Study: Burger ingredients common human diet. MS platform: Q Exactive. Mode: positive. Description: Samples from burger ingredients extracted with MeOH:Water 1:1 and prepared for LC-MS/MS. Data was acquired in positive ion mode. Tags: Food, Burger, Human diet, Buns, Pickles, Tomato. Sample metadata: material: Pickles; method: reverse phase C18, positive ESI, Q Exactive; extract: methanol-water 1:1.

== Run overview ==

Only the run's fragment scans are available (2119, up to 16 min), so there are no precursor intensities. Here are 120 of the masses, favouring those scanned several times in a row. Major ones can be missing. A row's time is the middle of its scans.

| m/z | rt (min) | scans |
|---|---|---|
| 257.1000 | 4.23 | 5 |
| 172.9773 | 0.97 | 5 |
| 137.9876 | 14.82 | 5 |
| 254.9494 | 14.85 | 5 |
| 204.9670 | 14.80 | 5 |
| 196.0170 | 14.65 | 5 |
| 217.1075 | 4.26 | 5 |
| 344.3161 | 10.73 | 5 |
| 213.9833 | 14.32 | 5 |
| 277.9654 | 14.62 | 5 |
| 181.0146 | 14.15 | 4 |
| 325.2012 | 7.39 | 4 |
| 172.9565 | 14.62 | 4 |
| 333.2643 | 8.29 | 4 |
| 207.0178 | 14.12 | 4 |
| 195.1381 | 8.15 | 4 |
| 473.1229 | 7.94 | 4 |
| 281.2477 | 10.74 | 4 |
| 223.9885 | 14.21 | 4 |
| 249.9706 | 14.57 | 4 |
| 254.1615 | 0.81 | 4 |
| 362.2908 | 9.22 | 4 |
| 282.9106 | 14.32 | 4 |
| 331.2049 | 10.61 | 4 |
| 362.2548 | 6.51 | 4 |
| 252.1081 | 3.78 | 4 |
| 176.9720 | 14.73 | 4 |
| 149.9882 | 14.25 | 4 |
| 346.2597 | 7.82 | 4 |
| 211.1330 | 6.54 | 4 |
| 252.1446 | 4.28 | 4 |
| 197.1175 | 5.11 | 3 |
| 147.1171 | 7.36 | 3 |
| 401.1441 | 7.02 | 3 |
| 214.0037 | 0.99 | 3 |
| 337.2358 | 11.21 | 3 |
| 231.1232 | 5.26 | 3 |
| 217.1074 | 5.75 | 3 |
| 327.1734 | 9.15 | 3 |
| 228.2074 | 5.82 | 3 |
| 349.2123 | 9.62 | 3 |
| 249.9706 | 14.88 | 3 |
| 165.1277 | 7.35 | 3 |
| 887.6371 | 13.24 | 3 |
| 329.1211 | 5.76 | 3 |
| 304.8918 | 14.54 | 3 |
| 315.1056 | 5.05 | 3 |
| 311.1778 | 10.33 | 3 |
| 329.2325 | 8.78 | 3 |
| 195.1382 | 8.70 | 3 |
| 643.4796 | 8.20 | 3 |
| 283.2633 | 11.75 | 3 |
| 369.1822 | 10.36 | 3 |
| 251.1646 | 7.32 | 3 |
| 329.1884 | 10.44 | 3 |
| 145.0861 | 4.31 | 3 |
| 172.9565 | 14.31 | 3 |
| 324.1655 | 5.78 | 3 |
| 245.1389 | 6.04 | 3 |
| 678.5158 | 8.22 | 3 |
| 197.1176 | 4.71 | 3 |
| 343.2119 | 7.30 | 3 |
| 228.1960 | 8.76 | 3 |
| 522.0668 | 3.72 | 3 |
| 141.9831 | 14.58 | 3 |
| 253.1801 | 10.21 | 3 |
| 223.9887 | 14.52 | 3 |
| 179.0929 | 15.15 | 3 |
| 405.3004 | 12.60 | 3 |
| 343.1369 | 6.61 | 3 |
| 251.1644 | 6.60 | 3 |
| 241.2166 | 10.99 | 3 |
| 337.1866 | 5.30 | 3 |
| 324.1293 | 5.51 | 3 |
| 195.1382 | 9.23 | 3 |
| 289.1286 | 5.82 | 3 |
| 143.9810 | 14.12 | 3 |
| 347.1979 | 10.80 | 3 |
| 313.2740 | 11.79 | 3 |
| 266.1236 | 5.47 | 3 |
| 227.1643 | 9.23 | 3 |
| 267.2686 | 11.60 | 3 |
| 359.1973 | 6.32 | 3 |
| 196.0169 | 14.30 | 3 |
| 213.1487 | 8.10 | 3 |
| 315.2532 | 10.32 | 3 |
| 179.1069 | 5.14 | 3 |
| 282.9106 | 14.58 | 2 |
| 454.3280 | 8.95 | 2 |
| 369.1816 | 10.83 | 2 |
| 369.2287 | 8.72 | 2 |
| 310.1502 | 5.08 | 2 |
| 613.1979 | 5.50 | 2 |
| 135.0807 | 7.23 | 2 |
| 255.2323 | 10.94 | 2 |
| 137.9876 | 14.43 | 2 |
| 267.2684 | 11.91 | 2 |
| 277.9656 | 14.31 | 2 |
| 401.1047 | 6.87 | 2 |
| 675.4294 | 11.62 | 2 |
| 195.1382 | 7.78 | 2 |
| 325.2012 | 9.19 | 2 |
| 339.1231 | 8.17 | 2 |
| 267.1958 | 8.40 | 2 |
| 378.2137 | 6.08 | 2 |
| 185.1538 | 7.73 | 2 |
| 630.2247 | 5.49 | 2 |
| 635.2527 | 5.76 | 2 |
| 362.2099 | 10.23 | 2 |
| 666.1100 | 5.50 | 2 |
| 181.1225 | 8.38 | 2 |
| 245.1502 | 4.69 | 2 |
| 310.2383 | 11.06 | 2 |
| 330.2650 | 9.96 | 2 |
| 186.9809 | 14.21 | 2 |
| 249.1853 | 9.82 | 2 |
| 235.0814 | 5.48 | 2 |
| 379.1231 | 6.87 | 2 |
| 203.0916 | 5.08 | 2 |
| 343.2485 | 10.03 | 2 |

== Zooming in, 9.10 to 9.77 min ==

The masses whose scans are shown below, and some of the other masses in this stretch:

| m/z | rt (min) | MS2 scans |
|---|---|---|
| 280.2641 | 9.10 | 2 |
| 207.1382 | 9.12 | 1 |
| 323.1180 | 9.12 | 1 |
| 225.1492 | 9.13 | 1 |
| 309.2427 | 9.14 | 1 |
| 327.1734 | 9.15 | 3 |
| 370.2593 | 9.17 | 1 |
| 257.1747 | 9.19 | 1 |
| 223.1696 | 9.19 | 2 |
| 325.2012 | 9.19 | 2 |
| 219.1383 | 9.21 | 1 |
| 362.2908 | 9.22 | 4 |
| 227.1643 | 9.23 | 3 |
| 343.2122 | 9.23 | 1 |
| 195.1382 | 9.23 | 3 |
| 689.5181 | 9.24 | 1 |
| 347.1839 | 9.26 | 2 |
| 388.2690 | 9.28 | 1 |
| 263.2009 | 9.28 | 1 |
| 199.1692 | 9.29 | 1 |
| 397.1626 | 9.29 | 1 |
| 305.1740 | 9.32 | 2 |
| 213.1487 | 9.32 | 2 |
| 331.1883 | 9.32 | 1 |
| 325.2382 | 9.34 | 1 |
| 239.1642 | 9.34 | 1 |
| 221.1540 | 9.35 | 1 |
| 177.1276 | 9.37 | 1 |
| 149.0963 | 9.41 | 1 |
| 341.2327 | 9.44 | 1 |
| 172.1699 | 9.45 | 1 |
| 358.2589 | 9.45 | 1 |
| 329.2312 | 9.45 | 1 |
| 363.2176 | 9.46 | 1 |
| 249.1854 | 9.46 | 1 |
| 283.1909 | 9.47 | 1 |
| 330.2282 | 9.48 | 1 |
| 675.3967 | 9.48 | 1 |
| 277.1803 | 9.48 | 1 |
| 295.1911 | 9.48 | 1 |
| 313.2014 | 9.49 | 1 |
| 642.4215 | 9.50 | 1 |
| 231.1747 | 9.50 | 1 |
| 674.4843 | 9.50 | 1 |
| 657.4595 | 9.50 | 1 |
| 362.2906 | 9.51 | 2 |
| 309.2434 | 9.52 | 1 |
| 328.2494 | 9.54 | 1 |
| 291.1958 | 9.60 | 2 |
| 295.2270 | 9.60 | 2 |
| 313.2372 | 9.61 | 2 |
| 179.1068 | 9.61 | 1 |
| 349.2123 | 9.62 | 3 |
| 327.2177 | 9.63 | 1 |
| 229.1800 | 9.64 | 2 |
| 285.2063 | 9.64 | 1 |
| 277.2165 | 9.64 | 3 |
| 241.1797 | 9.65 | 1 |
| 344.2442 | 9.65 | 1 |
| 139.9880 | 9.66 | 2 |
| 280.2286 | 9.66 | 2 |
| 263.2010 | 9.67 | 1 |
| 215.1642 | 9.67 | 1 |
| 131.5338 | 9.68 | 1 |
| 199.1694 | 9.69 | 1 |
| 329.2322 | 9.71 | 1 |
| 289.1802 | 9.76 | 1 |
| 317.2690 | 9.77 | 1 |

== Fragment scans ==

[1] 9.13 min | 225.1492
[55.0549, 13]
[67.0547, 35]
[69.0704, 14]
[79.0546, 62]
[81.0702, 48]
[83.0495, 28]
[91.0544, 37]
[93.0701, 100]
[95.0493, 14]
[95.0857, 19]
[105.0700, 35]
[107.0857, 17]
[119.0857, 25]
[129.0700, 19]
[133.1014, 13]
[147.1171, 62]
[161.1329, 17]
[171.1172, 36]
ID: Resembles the [M+H-H2O]+ spectrum of Dodecanedioic acid (O=C(O)CCCCCCCCCCC(=O)O, m/z 213.1485); the precursor differs by +C. That gives C13H21O3+. The formula is firmer than the structure.
Peaks:
  171.1172 = C13H15+ (loss of 3 H2O)
  161.1329 = C12H17+ (loss of CH2O2 + H2O)
  147.1171 = C11H15+ (loss of C2H6O3)
  129.0700 = C10H9+
  119.0857 = C9H11+
  107.0857 = C8H11+
  105.0700 = C8H9+
  95.0857 = C7H11+
  95.0493 = C6H7O+
  93.0701 = C7H9+
  91.0544 = C7H7+
  83.0495 = C5H7O+
  81.0702 = C6H9+
  79.0546 = C6H7+
  69.0704 = C5H9+
  67.0547 = C5H7+
  55.0549 = C4H7+

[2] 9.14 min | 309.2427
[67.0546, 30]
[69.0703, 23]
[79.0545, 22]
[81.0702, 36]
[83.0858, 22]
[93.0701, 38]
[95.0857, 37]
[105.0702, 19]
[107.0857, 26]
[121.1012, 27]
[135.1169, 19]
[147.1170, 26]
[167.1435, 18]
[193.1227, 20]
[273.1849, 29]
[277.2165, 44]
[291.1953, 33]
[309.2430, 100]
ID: Level 3: related to FA 18:2;O, with +C (+12.0000 Da). Ion C19H33O3+, neutral C19H32O3. The link is tentative.
Peaks:
  309.2430 = precursor
  147.1170 = C11H15+
  107.0857 = C8H11+
  105.0702 = C8H9+
  95.0857 = C7H11+
  93.0701 = C7H9+
  83.0858 = C6H11+
  81.0702 = C6H9+
  79.0545 = C6H7+
  69.0703 = C5H9+
  67.0546 = C5H7+

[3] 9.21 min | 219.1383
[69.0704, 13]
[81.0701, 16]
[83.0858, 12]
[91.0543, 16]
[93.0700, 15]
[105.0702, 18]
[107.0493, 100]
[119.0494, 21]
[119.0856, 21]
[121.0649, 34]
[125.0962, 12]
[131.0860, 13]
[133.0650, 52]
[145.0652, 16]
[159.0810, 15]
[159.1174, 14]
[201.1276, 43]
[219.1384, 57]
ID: The ion is C14H19O2+.
Peaks:
  219.1384 = precursor
  201.1276 = C14H17O+ (loss of H2O)
  159.1174 = C12H15+ (loss of C2H4O2)
  159.0810 = C11H11O+ (loss of C3H8O)
  145.0652 = C10H9O+ (loss of C4H10O)
  133.0650 = C9H9O+ (loss of C5H10O)
  131.0860 = C10H11+ (loss of C4H8O2)
  125.0962 = C8H13O+ (loss of C6H6O)
  121.0649 = C8H9O+ (loss of C6H10O)
  119.0856 = C9H11+
  119.0494 = C8H7O+
  107.0493 = C7H7O+
  105.0702 = C8H9+
  93.0700 = C7H9+
  91.0543 = C7H7+
  83.0858 = C6H11+
  81.0701 = C6H9+
  69.0704 = C5H9+

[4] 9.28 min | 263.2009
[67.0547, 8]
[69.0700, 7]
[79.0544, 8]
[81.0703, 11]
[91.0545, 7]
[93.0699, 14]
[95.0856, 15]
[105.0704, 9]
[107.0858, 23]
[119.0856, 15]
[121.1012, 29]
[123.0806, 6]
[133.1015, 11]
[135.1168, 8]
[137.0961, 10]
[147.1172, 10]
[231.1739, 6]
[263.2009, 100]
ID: The ion is C17H27O2+.
Peaks:
  263.2009 = precursor
  231.1739 = C16H23O+ (loss of CH4O)
  147.1172 = C11H15+
  137.0961 = C9H13O+
  123.0806 = C8H11O+
  119.0856 = C9H11+
  107.0858 = C8H11+
  105.0704 = C8H9+
  95.0856 = C7H11+
  93.0699 = C7H9+
  91.0545 = C7H7+
  81.0703 = C6H9+
  79.0544 = C6H7+
  69.0700 = C5H9+
  67.0547 = C5H7+

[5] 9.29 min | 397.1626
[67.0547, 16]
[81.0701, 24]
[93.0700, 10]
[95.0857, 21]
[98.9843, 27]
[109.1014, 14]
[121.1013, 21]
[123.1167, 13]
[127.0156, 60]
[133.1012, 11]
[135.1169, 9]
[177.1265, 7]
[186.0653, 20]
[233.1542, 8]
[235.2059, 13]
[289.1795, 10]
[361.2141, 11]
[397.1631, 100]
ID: Ion C21H26NaO6+, likely [M+Na]+ of C21H26O6; structure open.
Peaks:
  397.1631 = precursor
  289.1795 = C18H25O3+
  233.1542 = C15H21O2+
  186.0653 = C10H11NaO2+•
  127.0156 = C7H4NaO+
  123.1167 = C9H15+
  109.1014 = C8H13+
  95.0857 = C7H11+
  93.0700 = C7H9+
  81.0701 = C6H9+
  67.0547 = C5H7+

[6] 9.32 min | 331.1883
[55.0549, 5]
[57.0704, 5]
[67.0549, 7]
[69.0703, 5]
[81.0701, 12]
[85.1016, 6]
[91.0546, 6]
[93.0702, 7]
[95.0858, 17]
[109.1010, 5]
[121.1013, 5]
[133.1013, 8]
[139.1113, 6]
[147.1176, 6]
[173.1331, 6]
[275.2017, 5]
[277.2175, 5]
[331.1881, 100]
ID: Ion C18H28NaO4+, likely [M+Na]+ of C18H28O4; structure open.
Peaks:
  331.1881 = precursor
  173.1331 = C13H17+
  147.1176 = C11H15+
  139.1113 = C9H15O+
  109.1010 = C8H13+
  95.0858 = C7H11+
  93.0702 = C7H9+
  91.0546 = C7H7+
  85.1016 = C6H13+
  81.0701 = C6H9+
  69.0703 = C5H9+
  67.0549 = C5H7+
  57.0704 = C4H9+
  55.0549 = C4H7+
Ranked candidates for C18H28O4 [M+Na]+:
  0.22 5-O-Methylembelin, CCCCCCCCCCCC1=C(O)C(=O)C=C(OC)C1=O
  0.78 none of these

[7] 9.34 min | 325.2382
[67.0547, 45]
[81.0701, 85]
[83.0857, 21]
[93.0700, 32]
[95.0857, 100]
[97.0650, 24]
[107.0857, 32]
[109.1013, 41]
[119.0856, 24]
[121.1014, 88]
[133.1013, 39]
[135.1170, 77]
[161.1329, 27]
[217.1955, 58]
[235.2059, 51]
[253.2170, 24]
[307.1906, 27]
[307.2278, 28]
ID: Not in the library, but it fragments like Nephrosteranic acid (CCCCCCCCCCCC1OC(=O)C(C)C1C(=O)O) offset by +26.0157 = +C2H2. So [M+H]+ of C19H32O4. Likely change: C2H2 more (two carbons and a double bond). Treat the relationship as a lead only.
Peaks:
  307.2278 = C19H31O3+ (loss of H2O)
  235.2059 = C16H27O+ (loss of C3H6O3)
  217.1955 = C16H25+
  161.1329 = C12H17+
  119.0856 = C9H11+
  109.1013 = C8H13+
  107.0857 = C8H11+
  97.0650 = C6H9O+
  95.0857 = C7H11+
  93.0700 = C7H9+
  83.0857 = C6H11+
  81.0701 = C6H9+
  67.0547 = C5H7+

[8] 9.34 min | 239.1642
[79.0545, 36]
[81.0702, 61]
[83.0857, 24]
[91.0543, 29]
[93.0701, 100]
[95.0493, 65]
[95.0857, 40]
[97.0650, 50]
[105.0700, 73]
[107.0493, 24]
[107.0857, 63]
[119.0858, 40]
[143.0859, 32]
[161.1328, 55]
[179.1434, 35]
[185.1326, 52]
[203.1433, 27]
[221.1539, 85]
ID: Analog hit: FA 18:2;O3 | [M+H-2H2O]+ | delta -54.0470 | -C4H6. Ion formula C14H23O3+. The formula is firmer than the structure.
Peaks:
  221.1539 = C14H21O2+ (loss of H2O)
  203.1433 = C14H19O+ (loss of 2 H2O)
  185.1326 = C14H17+ (loss of 3 H2O)
  161.1328 = C12H17+ (loss of C2H6O3)
  119.0858 = C9H11+
  107.0857 = C8H11+
  107.0493 = C7H7O+
  105.0700 = C8H9+
  97.0650 = C6H9O+
  95.0857 = C7H11+
  95.0493 = C6H7O+
  93.0701 = C7H9+
  91.0543 = C7H7+
  83.0857 = C6H11+
  81.0702 = C6H9+
  79.0545 = C6H7+

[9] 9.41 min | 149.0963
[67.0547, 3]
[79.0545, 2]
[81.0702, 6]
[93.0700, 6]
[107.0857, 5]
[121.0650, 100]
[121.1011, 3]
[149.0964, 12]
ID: The ion is C10H13O+. Possibly formed in the source.
Peaks:
  149.0964 = precursor
  121.0650 = C8H9O+ (loss of C2H4)
  107.0857 = C8H11+ (loss of C2H2O)
  93.0700 = C7H9+ (loss of C3H4O)
  81.0702 = C6H9+ (loss of C4H4O)

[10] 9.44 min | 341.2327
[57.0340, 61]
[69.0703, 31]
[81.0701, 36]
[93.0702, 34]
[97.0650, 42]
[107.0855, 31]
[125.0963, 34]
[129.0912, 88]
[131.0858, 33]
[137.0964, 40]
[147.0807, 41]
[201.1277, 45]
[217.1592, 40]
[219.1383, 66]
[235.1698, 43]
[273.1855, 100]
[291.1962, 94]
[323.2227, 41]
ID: The ion is C19H33O5+.
Peaks:
  323.2227 = C19H31O4+ (loss of H2O)
  291.1962 = C18H27O3+
  273.1855 = C18H25O2+
  235.1698 = C15H23O2+
  147.0807 = C10H11O+
  137.0964 = C9H13O+
  131.0858 = C10H11+
  129.0912 = C7H13O2+
  125.0963 = C8H13O+
  107.0855 = C8H11+
  97.0650 = C6H9O+
  93.0702 = C7H9+
  81.0701 = C6H9+
  69.0703 = C5H9+
  57.0340 = C3H5O+

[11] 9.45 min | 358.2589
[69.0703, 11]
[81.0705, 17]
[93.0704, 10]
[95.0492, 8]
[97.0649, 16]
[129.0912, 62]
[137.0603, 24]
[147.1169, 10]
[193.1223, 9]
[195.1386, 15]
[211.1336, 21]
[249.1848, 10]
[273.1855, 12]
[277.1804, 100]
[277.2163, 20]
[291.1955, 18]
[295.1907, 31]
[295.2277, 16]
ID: The ion is C19H36NO5+.
Peaks:
  295.2277 = C18H31O3+ (loss of CH5NO2)
  295.1907 = C17H27O4+
  291.1955 = C18H27O3+
  277.2163 = C18H29O2+
  277.1804 = C17H25O3+
  273.1855 = C18H25O2+
  249.1848 = C16H25O2+
  211.1336 = C12H19O3+
  195.1386 = C12H19O2+
  193.1223 = C12H17O2+
  147.1169 = C11H15+
  137.0603 = C8H9O2+
  129.0912 = C7H13O2+
  97.0649 = C6H9O+
  95.0492 = C6H7O+
  93.0704 = C7H9+
  81.0705 = C6H9+
  69.0703 = C5H9+

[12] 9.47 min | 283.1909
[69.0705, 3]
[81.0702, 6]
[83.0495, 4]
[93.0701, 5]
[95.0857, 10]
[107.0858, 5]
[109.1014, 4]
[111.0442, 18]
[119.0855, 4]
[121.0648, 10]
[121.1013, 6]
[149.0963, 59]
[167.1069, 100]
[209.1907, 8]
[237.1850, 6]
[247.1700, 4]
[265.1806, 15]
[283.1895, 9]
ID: The ion is C16H27O4+.
Peaks:
  283.1895 = precursor
  265.1806 = C16H25O3+ (loss of H2O)
  237.1850 = C15H25O2+ (loss of CH2O2)
  209.1907 = C14H25O+ (loss of C2H2O3)
  167.1069 = C10H15O2+
  149.0963 = C10H13O+
  121.0648 = C8H9O+
  111.0442 = C6H7O2+
  107.0858 = C8H11+
  95.0857 = C7H11+
  93.0701 = C7H9+
  81.0702 = C6H9+

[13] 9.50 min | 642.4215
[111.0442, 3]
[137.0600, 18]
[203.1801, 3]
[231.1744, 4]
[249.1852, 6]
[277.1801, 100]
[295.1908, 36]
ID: Ion C34H60NO10+, likely [2M+NH4]+ of C17H28O5; structure open. This ion alone may not settle the call.
Peaks:
  295.1908 = C17H27O4+
  277.1801 = C17H25O3+
  249.1852 = C16H25O2+
  137.0600 = C8H9O2+

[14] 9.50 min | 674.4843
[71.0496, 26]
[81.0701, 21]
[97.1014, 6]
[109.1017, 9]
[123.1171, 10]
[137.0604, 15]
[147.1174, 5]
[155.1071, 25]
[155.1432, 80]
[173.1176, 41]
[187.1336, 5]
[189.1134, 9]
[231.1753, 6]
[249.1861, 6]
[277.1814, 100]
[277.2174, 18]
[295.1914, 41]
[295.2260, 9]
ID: Small ions: 173.1176 C9H17O3+, 155.1432 C10H19O+, 155.1071 C9H15O2+, 137.0604 C8H9O2+, 123.1171 C9H15+, 109.1017 C8H13+, 97.1014 C7H13+, 81.0701 C6H9+, 71.0496 C4H7O+.

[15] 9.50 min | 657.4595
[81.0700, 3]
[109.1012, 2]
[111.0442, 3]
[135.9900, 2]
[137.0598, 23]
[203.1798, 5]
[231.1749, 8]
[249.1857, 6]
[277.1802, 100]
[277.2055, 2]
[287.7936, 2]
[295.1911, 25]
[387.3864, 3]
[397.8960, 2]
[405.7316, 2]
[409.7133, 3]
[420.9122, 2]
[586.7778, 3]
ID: Ranked ion formulas (unconfirmed): C37H61N4O6+ 0.16; C36H65O10+ 0.14.

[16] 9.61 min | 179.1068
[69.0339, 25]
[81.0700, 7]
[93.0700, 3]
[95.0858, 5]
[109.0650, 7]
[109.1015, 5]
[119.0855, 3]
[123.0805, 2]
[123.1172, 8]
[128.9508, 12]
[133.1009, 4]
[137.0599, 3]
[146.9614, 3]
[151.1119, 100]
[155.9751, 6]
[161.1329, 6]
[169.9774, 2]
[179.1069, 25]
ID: The ion is C11H15O2+.
Peaks:
  179.1069 = precursor
  151.1119 = C10H15O+ (loss of CO)
  123.1172 = C9H15+ (loss of C2O2)
  109.1015 = C8H13+ (loss of C3H2O2)
  109.0650 = C7H9O+ (loss of C4H6O)
  95.0858 = C7H11+ (loss of C4H4O2)
  81.0700 = C6H9+ (loss of C5H6O2)
  69.0339 = C4H5O+

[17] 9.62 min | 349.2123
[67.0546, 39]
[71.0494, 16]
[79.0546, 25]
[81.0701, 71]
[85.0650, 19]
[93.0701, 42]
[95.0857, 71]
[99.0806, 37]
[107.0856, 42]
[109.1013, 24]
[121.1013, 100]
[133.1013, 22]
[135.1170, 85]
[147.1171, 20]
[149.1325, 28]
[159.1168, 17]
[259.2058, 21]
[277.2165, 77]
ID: Best formula C19H28N2O4 as [M+H]+; not identified further.
Peaks:
  277.2165 = C18H29O2+ (loss of CN2O2)
  259.2058 = C18H27O+ (loss of CH2N2O3)
  159.1168 = C12H15+
  149.1325 = C11H17+
  147.1171 = C11H15+
  109.1013 = C8H13+
  107.0856 = C8H11+
  99.0806 = C6H11O+
  95.0857 = C7H11+
  93.0701 = C7H9+
  85.0650 = C5H9O+
  81.0701 = C6H9+
  79.0546 = C6H7+
  71.0494 = C4H7O+
  67.0546 = C5H7+

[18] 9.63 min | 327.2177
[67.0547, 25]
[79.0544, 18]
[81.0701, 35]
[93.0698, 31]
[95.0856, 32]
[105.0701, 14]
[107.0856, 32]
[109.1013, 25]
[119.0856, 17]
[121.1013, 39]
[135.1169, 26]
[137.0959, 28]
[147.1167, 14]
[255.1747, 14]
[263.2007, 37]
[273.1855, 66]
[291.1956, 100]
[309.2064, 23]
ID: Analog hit: FA 18:2;O3 | [M+H-H2O]+ | delta +15.9949 | +O. Ion formula C18H31O5+. Suggests an extra oxygen (hydroxylated or oxidized form). The link is tentative.
Peaks:
  309.2064 = C18H29O4+ (loss of H2O)
  291.1956 = C18H27O3+ (loss of 2 H2O)
  273.1855 = C18H25O2+ (loss of 3 H2O)
  255.1747 = C18H23O+
  147.1167 = C11H15+
  137.0959 = C9H13O+
  119.0856 = C9H11+
  109.1013 = C8H13+
  107.0856 = C8H11+
  105.0701 = C8H9+
  95.0856 = C7H11+
  93.0698 = C7H9+
  81.0701 = C6H9+
  79.0544 = C6H7+
  67.0547 = C5H7+

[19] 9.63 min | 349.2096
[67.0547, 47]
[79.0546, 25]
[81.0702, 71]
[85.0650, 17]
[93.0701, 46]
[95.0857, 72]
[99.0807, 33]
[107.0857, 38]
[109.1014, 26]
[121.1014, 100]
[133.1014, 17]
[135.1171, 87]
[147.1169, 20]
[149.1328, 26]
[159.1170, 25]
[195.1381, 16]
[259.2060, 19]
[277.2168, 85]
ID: Small ions: 149.1328 C11H17+, 147.1169 C11H15+, 109.1014 C8H13+, 107.0857 C8H11+, 99.0807 C6H11O+, 95.0857 C7H11+, 93.0701 C7H9+, 85.0650 C5H9O+, 81.0702 C6H9+, 79.0546 C6H7+, 67.0547 C5H7+.

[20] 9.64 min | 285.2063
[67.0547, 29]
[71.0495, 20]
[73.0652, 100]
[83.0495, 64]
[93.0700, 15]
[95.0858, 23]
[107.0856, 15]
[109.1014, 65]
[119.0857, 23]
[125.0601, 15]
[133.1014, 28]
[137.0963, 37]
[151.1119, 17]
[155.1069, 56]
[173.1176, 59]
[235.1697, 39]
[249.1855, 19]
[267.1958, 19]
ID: The ion is C16H29O4+.
Peaks:
  267.1958 = C16H27O3+ (loss of H2O)
  249.1855 = C16H25O2+ (loss of 2 H2O)
  235.1697 = C15H23O2+
  173.1176 = C9H17O3+
  155.1069 = C9H15O2+
  151.1119 = C10H15O+
  137.0963 = C9H13O+
  125.0601 = C7H9O2+
  119.0857 = C9H11+
  109.1014 = C8H13+
  107.0856 = C8H11+
  95.0858 = C7H11+
  93.0700 = C7H9+
  83.0495 = C5H7O+
  73.0652 = C4H9O+
  71.0495 = C4H7O+
  67.0547 = C5H7+

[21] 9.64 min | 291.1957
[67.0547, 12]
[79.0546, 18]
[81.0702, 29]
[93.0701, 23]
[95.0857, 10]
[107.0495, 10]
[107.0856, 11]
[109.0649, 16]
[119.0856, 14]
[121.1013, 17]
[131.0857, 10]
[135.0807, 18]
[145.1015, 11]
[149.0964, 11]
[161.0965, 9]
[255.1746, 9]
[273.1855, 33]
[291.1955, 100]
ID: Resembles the [M+H-2H2O]+ spectrum of FA 18:2;O3 (m/z 293.2111); the precursor differs by -H2. That gives C18H27O3+. The scaffold is a hypothesis.
Peaks:
  291.1955 = precursor
  273.1855 = C18H25O2+ (loss of H2O)
  255.1746 = C18H23O+ (loss of 2 H2O)
  161.0965 = C11H13O+
  149.0964 = C10H13O+
  145.1015 = C11H13+
  135.0807 = C9H11O+
  131.0857 = C10H11+
  119.0856 = C9H11+
  109.0649 = C7H9O+
  107.0856 = C8H11+
  107.0495 = C7H7O+
  95.0857 = C7H11+
  93.0701 = C7H9+
  81.0702 = C6H9+
  79.0546 = C6H7+
  67.0547 = C5H7+

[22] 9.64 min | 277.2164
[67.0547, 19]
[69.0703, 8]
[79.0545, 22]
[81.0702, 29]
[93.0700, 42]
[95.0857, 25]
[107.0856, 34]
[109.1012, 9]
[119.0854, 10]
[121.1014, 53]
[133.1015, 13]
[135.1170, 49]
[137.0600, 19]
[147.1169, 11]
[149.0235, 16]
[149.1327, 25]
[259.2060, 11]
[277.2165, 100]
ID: The ion is C18H29O2+.
Peaks:
  277.2165 = precursor
  259.2060 = C18H27O+ (loss of H2O)
  149.1327 = C11H17+
  147.1169 = C11H15+
  137.0600 = C8H9O2+
  119.0854 = C9H11+
  109.1012 = C8H13+
  107.0856 = C8H11+
  95.0857 = C7H11+
  93.0700 = C7H9+
  81.0702 = C6H9+
  79.0545 = C6H7+
  69.0703 = C5H9+
  67.0547 = C5H7+

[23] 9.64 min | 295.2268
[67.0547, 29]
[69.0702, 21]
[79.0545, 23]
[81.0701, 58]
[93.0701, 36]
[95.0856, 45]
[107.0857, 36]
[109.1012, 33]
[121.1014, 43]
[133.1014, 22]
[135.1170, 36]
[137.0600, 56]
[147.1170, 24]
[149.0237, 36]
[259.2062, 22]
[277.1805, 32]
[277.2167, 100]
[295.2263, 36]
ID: The ion is C18H31O3+.
Peaks:
  295.2263 = precursor
  277.2167 = C18H29O2+ (loss of H2O)
  259.2062 = C18H27O+ (loss of 2 H2O)
  147.1170 = C11H15+
  137.0600 = C8H9O2+
  109.1012 = C8H13+
  107.0857 = C8H11+
  95.0856 = C7H11+
  93.0701 = C7H9+
  81.0701 = C6H9+
  79.0545 = C6H7+
  69.0702 = C5H9+
  67.0547 = C5H7+

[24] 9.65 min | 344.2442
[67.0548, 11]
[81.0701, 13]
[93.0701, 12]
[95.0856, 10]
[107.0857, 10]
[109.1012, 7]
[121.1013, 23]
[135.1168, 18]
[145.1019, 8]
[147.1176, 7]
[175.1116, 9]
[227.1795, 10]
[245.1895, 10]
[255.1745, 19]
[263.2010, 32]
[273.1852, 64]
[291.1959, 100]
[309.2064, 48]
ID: Level 3: related to the [M+NH4]+ ion of alprostadil, CCCCCC(O)C=CC1C(O)CC(=O)C1CCCCCCC(=O)O, with -C2H4 (-28.0313 Da). Ion C18H34NO5+, neutral C18H30O5. The scaffold is a hypothesis.
Peaks:
  309.2064 = C18H29O4+ (loss of H2O + NH3)
  291.1959 = C18H27O3+ (loss of 2 H2O + NH3)
  273.1852 = C18H25O2+
  263.2010 = C17H27O2+
  255.1745 = C18H23O+
  245.1895 = C17H25O+
  227.1795 = C17H23+
  175.1116 = C12H15O+
  145.1019 = C11H13+
  109.1012 = C8H13+
  107.0857 = C8H11+
  95.0856 = C7H11+
  93.0701 = C7H9+
  81.0701 = C6H9+
  67.0548 = C5H7+

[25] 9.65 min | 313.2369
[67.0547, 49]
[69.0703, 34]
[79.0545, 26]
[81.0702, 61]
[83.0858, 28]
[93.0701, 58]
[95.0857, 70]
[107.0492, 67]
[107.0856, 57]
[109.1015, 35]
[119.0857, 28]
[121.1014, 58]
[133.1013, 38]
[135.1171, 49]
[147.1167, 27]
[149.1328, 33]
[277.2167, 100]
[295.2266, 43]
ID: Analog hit: FA 18:2;O3 | [M+H-H2O]+ | delta +2.0157 | +H2. That gives C18H33O4+. Probably two more hydrogens (a reduced form); the site is not known. The scaffold is a hypothesis.
Peaks:
  295.2266 = C18H31O3+ (loss of H2O)
  277.2167 = C18H29O2+ (loss of 2 H2O)
  149.1328 = C11H17+
  147.1167 = C11H15+
  119.0857 = C9H11+
  109.1015 = C8H13+
  107.0856 = C8H11+
  95.0857 = C7H11+
  93.0701 = C7H9+
  83.0858 = C6H11+
  81.0702 = C6H9+
  79.0545 = C6H7+
  69.0703 = C5H9+
  67.0547 = C5H7+

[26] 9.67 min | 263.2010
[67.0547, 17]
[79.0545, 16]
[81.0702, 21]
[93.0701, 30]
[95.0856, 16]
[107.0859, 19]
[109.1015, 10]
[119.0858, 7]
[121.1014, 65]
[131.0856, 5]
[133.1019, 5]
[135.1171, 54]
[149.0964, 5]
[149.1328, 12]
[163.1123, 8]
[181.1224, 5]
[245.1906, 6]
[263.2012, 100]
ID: The ion is C17H27O2+.
Peaks:
  263.2012 = precursor
  245.1906 = C17H25O+ (loss of H2O)
  181.1224 = C11H17O2+ (loss of C6H10)
  163.1123 = C11H15O+
  149.1328 = C11H17+
  149.0964 = C10H13O+
  131.0856 = C10H11+
  119.0858 = C9H11+
  109.1015 = C8H13+
  107.0859 = C8H11+
  95.0856 = C7H11+
  93.0701 = C7H9+
  81.0702 = C6H9+
  79.0545 = C6H7+
  67.0547 = C5H7+

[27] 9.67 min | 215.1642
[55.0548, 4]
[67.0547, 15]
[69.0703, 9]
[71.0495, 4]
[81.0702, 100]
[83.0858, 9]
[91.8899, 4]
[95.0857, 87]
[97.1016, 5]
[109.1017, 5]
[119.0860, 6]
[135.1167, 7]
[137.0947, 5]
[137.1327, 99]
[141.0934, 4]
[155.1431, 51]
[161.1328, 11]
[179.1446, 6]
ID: Ion C12H23O3+, likely [M+H]+ of C12H22O3; structure open.
Peaks:
  161.1328 = C12H17+ (loss of 3 H2O)
  155.1431 = C10H19O+ (loss of C2H4O2)
  137.1327 = C10H17+ (loss of C2H6O3)
  119.0860 = C9H11+
  109.1017 = C8H13+
  97.1016 = C7H13+
  95.0857 = C7H11+
  83.0858 = C6H11+
  81.0702 = C6H9+
  71.0495 = C4H7O+
  69.0703 = C5H9+
  67.0547 = C5H7+
  55.0548 = C4H7+

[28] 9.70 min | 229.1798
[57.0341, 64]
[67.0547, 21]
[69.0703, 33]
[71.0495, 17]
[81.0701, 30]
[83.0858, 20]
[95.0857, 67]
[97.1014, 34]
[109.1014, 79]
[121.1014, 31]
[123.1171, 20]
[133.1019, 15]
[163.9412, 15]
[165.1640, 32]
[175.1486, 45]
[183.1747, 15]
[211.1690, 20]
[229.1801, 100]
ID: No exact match. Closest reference: FA 18:2;O ([M+H]+ 297.2424), shifted by -68.0626 (-C5H8). Ion C13H25O3+, neutral C13H24O3. The scaffold is a hypothesis.
Peaks:
  229.1801 = precursor
  211.1690 = C13H23O2+ (loss of H2O)
  175.1486 = C13H19+ (loss of 3 H2O)
  123.1171 = C9H15+
  109.1014 = C8H13+
  97.1014 = C7H13+
  95.0857 = C7H11+
  83.0858 = C6H11+
  81.0701 = C6H9+
  71.0495 = C4H7O+
  69.0703 = C5H9+
  67.0547 = C5H7+
  57.0341 = C3H5O+

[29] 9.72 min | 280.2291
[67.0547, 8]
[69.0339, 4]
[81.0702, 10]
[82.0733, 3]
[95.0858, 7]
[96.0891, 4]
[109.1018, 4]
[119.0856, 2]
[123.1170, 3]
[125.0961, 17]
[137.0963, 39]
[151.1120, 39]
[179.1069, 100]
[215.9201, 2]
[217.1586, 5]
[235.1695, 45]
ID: Small ions: 151.1120 C10H15O+, 137.0963 C9H13O+, 125.0961 C8H13O+, 95.0858 C7H11+, 81.0702 C6H9+, 67.0547 C5H7+.

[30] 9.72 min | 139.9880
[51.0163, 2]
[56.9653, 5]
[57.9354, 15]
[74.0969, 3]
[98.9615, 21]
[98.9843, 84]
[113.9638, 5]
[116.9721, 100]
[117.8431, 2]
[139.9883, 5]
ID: Reads as inorganic or metal-containing ion.

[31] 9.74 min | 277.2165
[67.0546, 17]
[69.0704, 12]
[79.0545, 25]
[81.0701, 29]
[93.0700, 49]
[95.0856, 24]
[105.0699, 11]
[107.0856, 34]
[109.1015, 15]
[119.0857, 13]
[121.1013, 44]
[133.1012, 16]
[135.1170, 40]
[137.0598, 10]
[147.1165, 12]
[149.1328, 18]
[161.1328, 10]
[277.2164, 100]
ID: The ion is C18H29O2+.
Peaks:
  277.2164 = precursor
  161.1328 = C12H17+
  149.1328 = C11H17+
  147.1165 = C11H15+
  137.0598 = C8H9O2+
  119.0857 = C9H11+
  109.1015 = C8H13+
  107.0856 = C8H11+
  105.0699 = C8H9+
  95.0856 = C7H11+
  93.0700 = C7H9+
  81.0701 = C6H9+
  79.0545 = C6H7+
  69.0704 = C5H9+
  67.0546 = C5H7+

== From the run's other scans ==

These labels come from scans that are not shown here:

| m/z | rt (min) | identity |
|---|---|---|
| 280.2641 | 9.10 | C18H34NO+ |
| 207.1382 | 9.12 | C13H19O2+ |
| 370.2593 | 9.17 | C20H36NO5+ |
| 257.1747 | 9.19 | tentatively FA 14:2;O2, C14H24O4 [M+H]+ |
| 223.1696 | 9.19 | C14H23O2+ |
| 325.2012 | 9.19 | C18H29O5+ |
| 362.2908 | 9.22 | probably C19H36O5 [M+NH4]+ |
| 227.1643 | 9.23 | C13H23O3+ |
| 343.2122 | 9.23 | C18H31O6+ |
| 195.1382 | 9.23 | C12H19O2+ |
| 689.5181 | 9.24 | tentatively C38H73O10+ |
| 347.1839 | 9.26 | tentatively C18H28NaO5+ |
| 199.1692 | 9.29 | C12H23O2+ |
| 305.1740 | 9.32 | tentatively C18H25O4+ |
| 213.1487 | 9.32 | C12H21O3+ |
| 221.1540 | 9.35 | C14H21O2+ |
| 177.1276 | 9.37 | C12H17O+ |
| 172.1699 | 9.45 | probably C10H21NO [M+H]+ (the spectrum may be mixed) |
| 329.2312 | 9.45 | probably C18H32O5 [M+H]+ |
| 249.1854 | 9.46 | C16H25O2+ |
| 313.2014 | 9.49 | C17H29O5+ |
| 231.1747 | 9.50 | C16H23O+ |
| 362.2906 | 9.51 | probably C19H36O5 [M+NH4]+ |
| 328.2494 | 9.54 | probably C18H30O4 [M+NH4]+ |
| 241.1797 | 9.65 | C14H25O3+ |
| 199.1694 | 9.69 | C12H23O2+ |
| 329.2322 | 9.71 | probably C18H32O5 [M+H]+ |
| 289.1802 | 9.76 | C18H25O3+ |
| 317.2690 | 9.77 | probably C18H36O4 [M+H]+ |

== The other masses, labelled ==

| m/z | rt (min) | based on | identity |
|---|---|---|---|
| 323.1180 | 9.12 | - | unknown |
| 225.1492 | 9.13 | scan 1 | C13H21O3+ |
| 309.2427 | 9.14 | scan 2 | C19H33O3+ |
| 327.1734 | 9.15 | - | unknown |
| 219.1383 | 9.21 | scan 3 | C14H19O2+ |
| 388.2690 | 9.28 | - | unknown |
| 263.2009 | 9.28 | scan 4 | C17H27O2+ |
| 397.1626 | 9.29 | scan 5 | probably C21H26O6 [M+Na]+ |
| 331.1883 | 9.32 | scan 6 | probably C18H28O4 [M+Na]+ |
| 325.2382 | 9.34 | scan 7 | probably C19H32O4 [M+H]+ |
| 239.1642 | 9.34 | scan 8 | C14H23O3+ |
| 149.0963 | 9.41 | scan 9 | C10H13O+ |
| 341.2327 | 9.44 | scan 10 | C19H33O5+ |
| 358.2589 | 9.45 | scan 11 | C19H36NO5+ |
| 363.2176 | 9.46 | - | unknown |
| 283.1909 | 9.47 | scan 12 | C16H27O4+ |
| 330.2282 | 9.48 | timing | probably [M+NH4]+ of the molecule that gives 642.4215 (C17H28O5) |
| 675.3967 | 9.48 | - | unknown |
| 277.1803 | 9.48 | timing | probably [M+H-2H2O]+ of the molecule that gives 642.4215 (C17H28O5) |
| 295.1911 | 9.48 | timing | probably [M+H-H2O]+ of the molecule that gives 642.4215 (C17H28O5) |
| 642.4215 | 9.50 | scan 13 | probably C17H28O5 [2M+NH4]+ |
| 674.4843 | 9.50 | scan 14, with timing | probably [2M+NH4]+ of the molecule that gives 329.2312 (C18H32O5) |
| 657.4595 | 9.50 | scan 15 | unknown |
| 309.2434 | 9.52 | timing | probably [M+H-2H2O]+ of the molecule that gives 362.2906 (C19H36O5) |
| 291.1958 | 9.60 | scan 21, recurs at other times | C18H27O3+ (perhaps background, or a peak's tail) |
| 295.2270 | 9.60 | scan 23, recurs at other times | C18H31O3+ (perhaps background, or a peak's tail) |
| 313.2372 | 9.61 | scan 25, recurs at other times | C18H33O4+ (perhaps background, or a peak's tail) |
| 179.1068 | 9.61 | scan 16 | C11H15O2+ |
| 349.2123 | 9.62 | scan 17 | probably C19H28N2O4 [M+H]+ |
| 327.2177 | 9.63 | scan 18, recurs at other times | C18H31O5+ (perhaps background, or a peak's tail) |
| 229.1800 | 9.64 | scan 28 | probably C13H24O3 [M+H]+ |
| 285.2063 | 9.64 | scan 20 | C16H29O4+ |
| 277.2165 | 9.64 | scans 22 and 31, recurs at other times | C18H29O2+ (perhaps background, or a peak's tail) |
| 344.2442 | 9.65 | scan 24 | probably C18H30O5 [M+NH4]+ |
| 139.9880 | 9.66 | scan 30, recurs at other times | probably an inorganic or metal-containing ion (perhaps background, or a peak's tail) |
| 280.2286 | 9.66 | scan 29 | unknown |
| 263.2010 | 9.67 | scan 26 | C17H27O2+ |
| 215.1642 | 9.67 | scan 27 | probably C12H22O3 [M+H]+ |
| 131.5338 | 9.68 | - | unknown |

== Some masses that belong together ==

- At 9.45 min, 2 masses probably come from one molecule, C18H32O5: 329.2312 [M+H]+ and 674.4843 [2M+NH4]+.
- At 9.50 min, 4 masses probably come from one molecule, C17H28O5: 642.4215 [2M+NH4]+, 330.2282 [M+NH4]+, 295.1911 [M+H-H2O]+ and 277.1803 [M+H-2H2O]+.
- At 9.51 min, 2 masses probably come from one molecule, C19H36O5: 362.2906 [M+NH4]+ and 309.2434 [M+H-2H2O]+.